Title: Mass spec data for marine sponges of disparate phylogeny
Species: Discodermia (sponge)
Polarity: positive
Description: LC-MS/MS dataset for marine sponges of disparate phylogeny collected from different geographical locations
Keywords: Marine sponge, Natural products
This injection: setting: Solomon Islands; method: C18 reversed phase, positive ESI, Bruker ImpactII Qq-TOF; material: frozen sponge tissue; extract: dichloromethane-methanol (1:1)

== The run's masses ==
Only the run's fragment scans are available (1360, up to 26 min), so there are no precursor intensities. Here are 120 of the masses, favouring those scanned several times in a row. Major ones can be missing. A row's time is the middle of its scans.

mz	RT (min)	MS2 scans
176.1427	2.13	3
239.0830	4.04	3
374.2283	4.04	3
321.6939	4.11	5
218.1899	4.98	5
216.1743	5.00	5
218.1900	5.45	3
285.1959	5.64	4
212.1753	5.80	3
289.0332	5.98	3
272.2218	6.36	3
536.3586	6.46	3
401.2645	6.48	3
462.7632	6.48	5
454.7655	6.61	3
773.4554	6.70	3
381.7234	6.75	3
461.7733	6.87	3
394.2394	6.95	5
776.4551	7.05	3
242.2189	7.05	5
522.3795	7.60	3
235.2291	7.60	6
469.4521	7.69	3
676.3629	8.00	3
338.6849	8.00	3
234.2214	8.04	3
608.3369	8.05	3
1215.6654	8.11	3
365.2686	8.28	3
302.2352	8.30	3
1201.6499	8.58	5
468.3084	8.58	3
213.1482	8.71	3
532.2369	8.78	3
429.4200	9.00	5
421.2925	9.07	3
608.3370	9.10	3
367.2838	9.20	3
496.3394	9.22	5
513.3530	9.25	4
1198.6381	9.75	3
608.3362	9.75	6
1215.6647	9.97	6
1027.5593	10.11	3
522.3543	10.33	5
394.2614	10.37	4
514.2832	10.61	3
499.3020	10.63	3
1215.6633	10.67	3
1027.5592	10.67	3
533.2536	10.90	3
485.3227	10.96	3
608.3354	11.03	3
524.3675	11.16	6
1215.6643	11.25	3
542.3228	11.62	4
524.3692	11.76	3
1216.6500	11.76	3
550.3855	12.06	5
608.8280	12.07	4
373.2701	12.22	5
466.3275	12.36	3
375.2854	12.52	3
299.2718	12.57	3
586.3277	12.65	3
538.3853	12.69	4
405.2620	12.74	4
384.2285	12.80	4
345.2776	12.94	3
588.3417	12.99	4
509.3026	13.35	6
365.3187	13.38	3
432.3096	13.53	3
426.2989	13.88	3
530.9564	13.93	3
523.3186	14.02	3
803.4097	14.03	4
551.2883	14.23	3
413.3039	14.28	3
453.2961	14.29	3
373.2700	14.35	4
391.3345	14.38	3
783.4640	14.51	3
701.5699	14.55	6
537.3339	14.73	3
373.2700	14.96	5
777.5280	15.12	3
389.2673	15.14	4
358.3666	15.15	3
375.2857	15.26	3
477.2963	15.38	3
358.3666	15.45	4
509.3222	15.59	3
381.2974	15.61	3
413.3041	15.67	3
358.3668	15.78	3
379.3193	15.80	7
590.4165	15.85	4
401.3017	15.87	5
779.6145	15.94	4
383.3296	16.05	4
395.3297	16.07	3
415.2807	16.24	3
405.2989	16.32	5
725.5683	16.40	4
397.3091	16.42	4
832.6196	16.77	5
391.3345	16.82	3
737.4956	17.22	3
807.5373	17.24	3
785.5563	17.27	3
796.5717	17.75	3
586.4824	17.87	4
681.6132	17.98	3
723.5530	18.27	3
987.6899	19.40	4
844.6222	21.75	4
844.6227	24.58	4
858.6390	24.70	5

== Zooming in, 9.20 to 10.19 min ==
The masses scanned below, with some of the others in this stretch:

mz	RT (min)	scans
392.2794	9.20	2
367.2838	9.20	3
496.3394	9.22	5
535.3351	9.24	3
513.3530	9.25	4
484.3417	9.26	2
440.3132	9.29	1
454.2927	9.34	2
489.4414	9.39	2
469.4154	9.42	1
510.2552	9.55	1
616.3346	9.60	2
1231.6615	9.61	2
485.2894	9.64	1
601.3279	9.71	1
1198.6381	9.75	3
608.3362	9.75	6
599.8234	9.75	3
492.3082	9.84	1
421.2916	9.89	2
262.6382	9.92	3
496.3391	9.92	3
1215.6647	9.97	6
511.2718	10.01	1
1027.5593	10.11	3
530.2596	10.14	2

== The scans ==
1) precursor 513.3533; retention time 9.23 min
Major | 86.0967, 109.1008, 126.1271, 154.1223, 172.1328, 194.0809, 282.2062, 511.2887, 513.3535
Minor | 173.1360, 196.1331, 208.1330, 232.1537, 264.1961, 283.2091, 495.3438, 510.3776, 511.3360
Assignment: C27H49N2O7+; most likely C27H48N2O7 as [M+H]+. No structure assigned. Estimated probability 0.97.
Annotated peaks:
- 513.3535 C27H49N2O7+ precursor
- 495.3438 C27H47N2O6+ (H2O lost)
- 282.2062 C16H28NO3+
- 264.1961 C16H26NO2+
- 232.1537 C11H22NO4+
- 208.1330 C12H18NO2+
- 196.1331 C11H18NO2+
- 194.0809 C10H12NO3+
- 172.1328 C9H18NO2+
- 154.1223 C9H16NO+
- 126.1271 C8H16N+
- 109.1008 C8H13+
- 86.0967 C5H12N+

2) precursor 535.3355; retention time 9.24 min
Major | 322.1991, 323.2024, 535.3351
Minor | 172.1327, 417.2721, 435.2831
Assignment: Appears at about the same time as scan 1, and together they fit one molecule, C27H48N2O7, as [M+H]+ there and [M+Na]+ here. That would make the ion C27H48N2NaO7+.
Annotated peaks:
- 535.3351 C27H48N2NaO7+ precursor
- 172.1327 C9H18NO2+

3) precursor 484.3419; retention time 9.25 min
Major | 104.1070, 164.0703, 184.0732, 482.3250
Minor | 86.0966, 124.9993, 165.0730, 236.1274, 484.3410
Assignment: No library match. Tentative formulas, best first: C27H50NO4S+ 0.19. Fragments with one fitting formula: 104.1070 C5H14NO+.

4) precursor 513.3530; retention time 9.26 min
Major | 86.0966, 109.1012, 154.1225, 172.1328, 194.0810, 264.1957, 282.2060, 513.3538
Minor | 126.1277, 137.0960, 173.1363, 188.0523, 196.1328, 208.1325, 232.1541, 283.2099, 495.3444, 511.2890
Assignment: C27H49N2O7+; most likely C27H48N2O7 as [M+H]+. No structure assigned. Estimated probability 0.97.
Annotated peaks:
- 513.3538 C27H49N2O7+ precursor
- 282.2060 C16H28NO3+
- 264.1957 C16H26NO2+
- 232.1541 C11H22NO4+
- 208.1325 C12H18NO2+
- 196.1328 C11H18NO2+
- 194.0810 C10H12NO3+
- 172.1328 C9H18NO2+
- 154.1225 C9H16NO+
- 137.0960 C9H13O+
- 126.1277 C8H16N+
- 109.1012 C8H13+
- 86.0966 C5H12N+

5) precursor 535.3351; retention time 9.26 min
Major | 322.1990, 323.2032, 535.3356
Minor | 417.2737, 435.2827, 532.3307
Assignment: Comes out with scan 1, and the two masses fit one molecule, C27H48N2O7, as [M+H]+ there and [M+Na]+ here. That would make the ion C27H48N2NaO7+.
Annotated peaks:
- 535.3356 C27H48N2NaO7+ precursor
- 417.2737 C24H37N2O4+

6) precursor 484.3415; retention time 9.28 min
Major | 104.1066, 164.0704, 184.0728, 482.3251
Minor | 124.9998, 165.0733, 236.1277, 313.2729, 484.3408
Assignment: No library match. Tentative formulas, best first: C27H50NO4S+ 0.13; C23H51NO7P+ 0.09. Fragments with one fitting formula: 104.1066 C5H14NO+.

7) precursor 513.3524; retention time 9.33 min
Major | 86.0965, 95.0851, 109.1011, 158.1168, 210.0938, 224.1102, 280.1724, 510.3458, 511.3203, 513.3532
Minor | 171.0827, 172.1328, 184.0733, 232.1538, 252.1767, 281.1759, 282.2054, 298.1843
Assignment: Composition C27H49N2O7+; not identified further. This scan alone may not settle the call.

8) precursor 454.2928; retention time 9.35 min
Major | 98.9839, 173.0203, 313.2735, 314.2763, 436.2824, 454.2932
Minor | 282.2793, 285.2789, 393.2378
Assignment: lysophosphatidylethanolamine; LPE 16:0; C21H44NO7P; [M+H]+. The spectrum gives chain length, not branching or attachment site.
Annotated peaks:
- 454.2932 C21H45NO7P+ precursor
- 436.2824 C21H43NO6P+ (H2O lost)
- 393.2378 C19H38O6P+ (C2H7NO lost)
- 313.2735 C19H37O3+
- 285.2789 C18H37O2+
- 282.2793 C18H36NO+
- 173.0203 C3H10O6P+
- 98.9839 H4O4P+

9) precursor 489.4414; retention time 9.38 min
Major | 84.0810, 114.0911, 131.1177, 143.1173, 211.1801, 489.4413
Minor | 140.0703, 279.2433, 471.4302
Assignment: Formula C31H56N2O2 ([M+H]+), rings plus double bonds: 5. No structure assigned.
Annotated peaks:
- 489.4413 C31H57N2O2+ precursor
- 471.4302 C31H55N2O+ (H2O lost)
- 279.2433 C17H31N2O+
- 211.1801 C12H23N2O+
- 143.1173 C7H15N2O+
- 140.0703 C7H10NO2+
- 131.1177 C6H15N2O+
- 114.0911 C6H12NO+
- 84.0810 C5H10N+

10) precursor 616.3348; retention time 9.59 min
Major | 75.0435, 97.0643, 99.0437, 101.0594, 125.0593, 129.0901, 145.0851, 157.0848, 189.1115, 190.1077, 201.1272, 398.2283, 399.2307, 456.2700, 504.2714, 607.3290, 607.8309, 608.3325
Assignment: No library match. Formula: undetermined. Fragments with one fitting formula: 75.0435 C3H7O2+.

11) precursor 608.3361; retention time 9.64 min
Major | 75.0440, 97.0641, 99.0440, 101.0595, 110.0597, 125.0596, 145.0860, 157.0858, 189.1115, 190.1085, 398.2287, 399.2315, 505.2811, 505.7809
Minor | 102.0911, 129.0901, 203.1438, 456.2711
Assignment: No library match. Formula: undetermined. Fragments with one fitting formula: 157.0858 C8H13O3+, 145.0860 C7H13O3+, 125.0596 C7H9O2+, 99.0440 C5H7O2+, 75.0440 C3H7O2+.

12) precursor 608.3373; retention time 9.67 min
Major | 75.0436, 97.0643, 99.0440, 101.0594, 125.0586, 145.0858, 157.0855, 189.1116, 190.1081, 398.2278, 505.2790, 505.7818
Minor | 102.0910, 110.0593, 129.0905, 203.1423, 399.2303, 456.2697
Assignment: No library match. Formula: undetermined. Fragments with one fitting formula: 145.0858 C7H13O3+, 99.0440 C5H7O2+, 75.0436 C3H7O2+.

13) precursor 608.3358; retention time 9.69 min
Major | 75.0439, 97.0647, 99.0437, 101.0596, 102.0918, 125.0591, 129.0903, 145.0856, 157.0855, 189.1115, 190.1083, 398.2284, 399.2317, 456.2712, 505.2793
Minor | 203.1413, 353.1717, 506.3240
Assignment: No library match. Formula: undetermined. Fragments with one fitting formula: 102.0918 C5H12NO+, 101.0596 C5H9O2+, 75.0439 C3H7O2+.

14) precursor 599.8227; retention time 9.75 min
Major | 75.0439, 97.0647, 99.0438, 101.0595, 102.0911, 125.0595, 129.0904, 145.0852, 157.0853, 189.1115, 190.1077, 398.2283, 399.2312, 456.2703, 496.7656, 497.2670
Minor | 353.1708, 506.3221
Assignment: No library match. Formula: undetermined. Fragments with one fitting formula: 125.0595 C7H9O2+, 75.0439 C3H7O2+.

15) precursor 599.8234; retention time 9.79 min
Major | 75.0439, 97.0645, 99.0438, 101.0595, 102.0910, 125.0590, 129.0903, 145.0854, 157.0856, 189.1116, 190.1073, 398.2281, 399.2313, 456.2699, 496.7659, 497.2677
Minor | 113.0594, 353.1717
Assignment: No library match. Formula: undetermined. Fragments with one fitting formula: 157.0856 C8H13O3+, 75.0439 C3H7O2+.

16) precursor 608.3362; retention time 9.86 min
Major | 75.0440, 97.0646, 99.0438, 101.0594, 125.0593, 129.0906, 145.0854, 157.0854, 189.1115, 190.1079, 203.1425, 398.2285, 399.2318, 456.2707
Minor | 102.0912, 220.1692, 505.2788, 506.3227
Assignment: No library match. Tentative formulas, best first: C39H46NO5+ 0.11. Fragments with one fitting formula: 75.0440 C3H7O2+.

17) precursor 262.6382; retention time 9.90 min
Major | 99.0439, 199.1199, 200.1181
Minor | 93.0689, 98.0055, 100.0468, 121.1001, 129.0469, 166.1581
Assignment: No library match. Formula: undetermined.

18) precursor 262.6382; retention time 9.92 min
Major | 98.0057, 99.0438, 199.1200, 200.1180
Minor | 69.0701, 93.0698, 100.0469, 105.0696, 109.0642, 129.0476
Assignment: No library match. Formula: undetermined.

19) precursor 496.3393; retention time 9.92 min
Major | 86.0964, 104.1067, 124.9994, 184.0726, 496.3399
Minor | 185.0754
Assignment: LPC 16:0, C24H50NO7P, [M+H]+; lysophosphatidylcholine by its class-specific fragments.
Annotated peaks:
- 496.3399 C24H51NO7P+ precursor
- 184.0726 C5H15NO4P+
- 124.9994 C2H6O4P+
- 104.1067 C5H14NO+
- 86.0964 C5H12N+

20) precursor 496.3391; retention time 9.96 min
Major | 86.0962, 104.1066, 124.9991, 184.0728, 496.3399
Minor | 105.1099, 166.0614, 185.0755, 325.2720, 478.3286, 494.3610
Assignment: lysophosphatidylcholine; LPC 16:0; C24H50NO7P; [M+H]+.
Annotated peaks:
- 496.3399 C24H51NO7P+ precursor
- 478.3286 C24H49NO6P+ (H2O lost)
- 325.2720 C20H37O3+
- 184.0728 C5H15NO4P+
- 166.0614 C5H13NO3P+
- 124.9991 C2H6O4P+
- 104.1066 C5H14NO+
- 86.0962 C5H12N+

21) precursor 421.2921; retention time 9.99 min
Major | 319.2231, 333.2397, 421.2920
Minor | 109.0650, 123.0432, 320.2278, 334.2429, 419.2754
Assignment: C23H42NaO5+; most likely C23H42O5 as [M+Na]+. No structure assigned. Estimated probability 0.98.
Annotated peaks:
- 421.2920 C23H42NaO5+ precursor
- 319.2231 C18H32NaO3+
- 123.0432 C7H7O2+
- 109.0650 C7H9O+

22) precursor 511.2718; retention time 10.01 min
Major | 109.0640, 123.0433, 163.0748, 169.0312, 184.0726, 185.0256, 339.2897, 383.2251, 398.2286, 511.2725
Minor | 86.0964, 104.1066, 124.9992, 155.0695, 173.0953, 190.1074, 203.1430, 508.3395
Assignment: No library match. Formula: undetermined. Fragments with one fitting formula: 104.1066 C5H14NO+, 86.0964 C5H12N+.

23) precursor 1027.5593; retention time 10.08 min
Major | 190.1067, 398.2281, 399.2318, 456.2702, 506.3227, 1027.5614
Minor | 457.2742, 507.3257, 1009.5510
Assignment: Level 2: calyculinamide | C50H83N4O16P | [M+H]+ | c1oc(C(C)CCNC(=O)C(O)C(O)C(COC)N(C)C)nc1C=CCC1OC2(CC(O)C1C)OC(C(CC(O)C(C)C(O)C(C)C=C(C)C(C)=CC=CC(C)=CC(N)=O)OC)C(OP(=O)(O)O)C2(C)C. (Lipids and lipid-like molecules > Prenol lipids).
Annotated peaks:
- 1027.5614 C50H84N4O16P+ precursor
- 1009.5510 C50H82N4O15P+ (H2O lost)
- 190.1067 C8H16NO4+ (piece *C(=O)C(O)C(O)C(COC)N(C)C)

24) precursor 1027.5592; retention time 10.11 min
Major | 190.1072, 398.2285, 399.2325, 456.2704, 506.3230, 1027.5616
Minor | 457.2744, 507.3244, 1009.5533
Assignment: C50H83N4O16P, seen as [M+H]+. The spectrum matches calyculinamide, COCC(C(O)C(O)C(=O)NCCC(C)c1nc(C=CCC2OC3(CC(O)C2C)OC(C(CC(O)C(C)C(O)C(C)C=C(C)C(C)=CC=CC(C)=CC(N)=O)OC)C(OP(=O)(O)O)C3(C)C)co1)N(C)C (MSI level 2). (Lipids and lipid-like molecules / Prenol lipids).
Annotated peaks:
- 1027.5616 C50H84N4O16P+ precursor
- 1009.5533 C50H82N4O15P+ (H2O lost)
- 190.1072 C8H16NO4+ (piece *C(=O)C(O)C(O)C(COC)N(C)C)

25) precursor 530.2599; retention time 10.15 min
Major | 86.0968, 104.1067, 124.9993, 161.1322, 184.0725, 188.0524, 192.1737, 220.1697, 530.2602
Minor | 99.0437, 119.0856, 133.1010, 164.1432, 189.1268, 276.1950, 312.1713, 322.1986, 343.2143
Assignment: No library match. Formula: undetermined. Fragments with one fitting formula: 164.1432 C11H18N+, 161.1322 C12H17+, 133.1010 C10H13+, 119.0856 C9H11+, 104.1067 C5H14NO+, 86.0968 C5H12N+. Possible markers: 104.1067 (choline).

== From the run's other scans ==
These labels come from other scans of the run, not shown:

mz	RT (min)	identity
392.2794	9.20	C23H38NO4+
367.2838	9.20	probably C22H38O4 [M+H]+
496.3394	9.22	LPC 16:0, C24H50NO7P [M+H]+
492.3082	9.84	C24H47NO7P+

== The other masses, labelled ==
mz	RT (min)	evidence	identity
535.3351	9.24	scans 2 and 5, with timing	probably [M+Na]+ of the molecule that gives 513.3530 (C27H48N2O7)
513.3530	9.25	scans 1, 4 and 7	probably C27H48N2O7 [M+H]+
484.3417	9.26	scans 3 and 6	not assigned
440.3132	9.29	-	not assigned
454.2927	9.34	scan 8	LPE 16:0, C21H44NO7P [M+H]+
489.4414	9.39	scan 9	probably C31H56N2O2 [M+H]+
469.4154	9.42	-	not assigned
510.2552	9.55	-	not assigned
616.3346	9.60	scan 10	not assigned
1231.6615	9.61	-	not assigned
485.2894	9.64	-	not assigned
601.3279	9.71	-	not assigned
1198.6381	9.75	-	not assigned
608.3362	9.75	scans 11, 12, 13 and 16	not assigned
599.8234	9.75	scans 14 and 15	not assigned
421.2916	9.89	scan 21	probably C23H42O5 [M+Na]+
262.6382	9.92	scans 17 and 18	not assigned
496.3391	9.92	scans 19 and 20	LPC 16:0, C24H50NO7P [M+H]+
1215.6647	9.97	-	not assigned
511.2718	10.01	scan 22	not assigned
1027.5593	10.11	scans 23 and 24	putatively calyculinamide, C50H83N4O16P [M+H]+
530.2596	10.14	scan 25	not assigned

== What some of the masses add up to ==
- At 9.25 min, 2 masses probably come from one molecule, C27H48N2O7: 513.3530 [M+H]+ and 535.3351 [M+Na]+.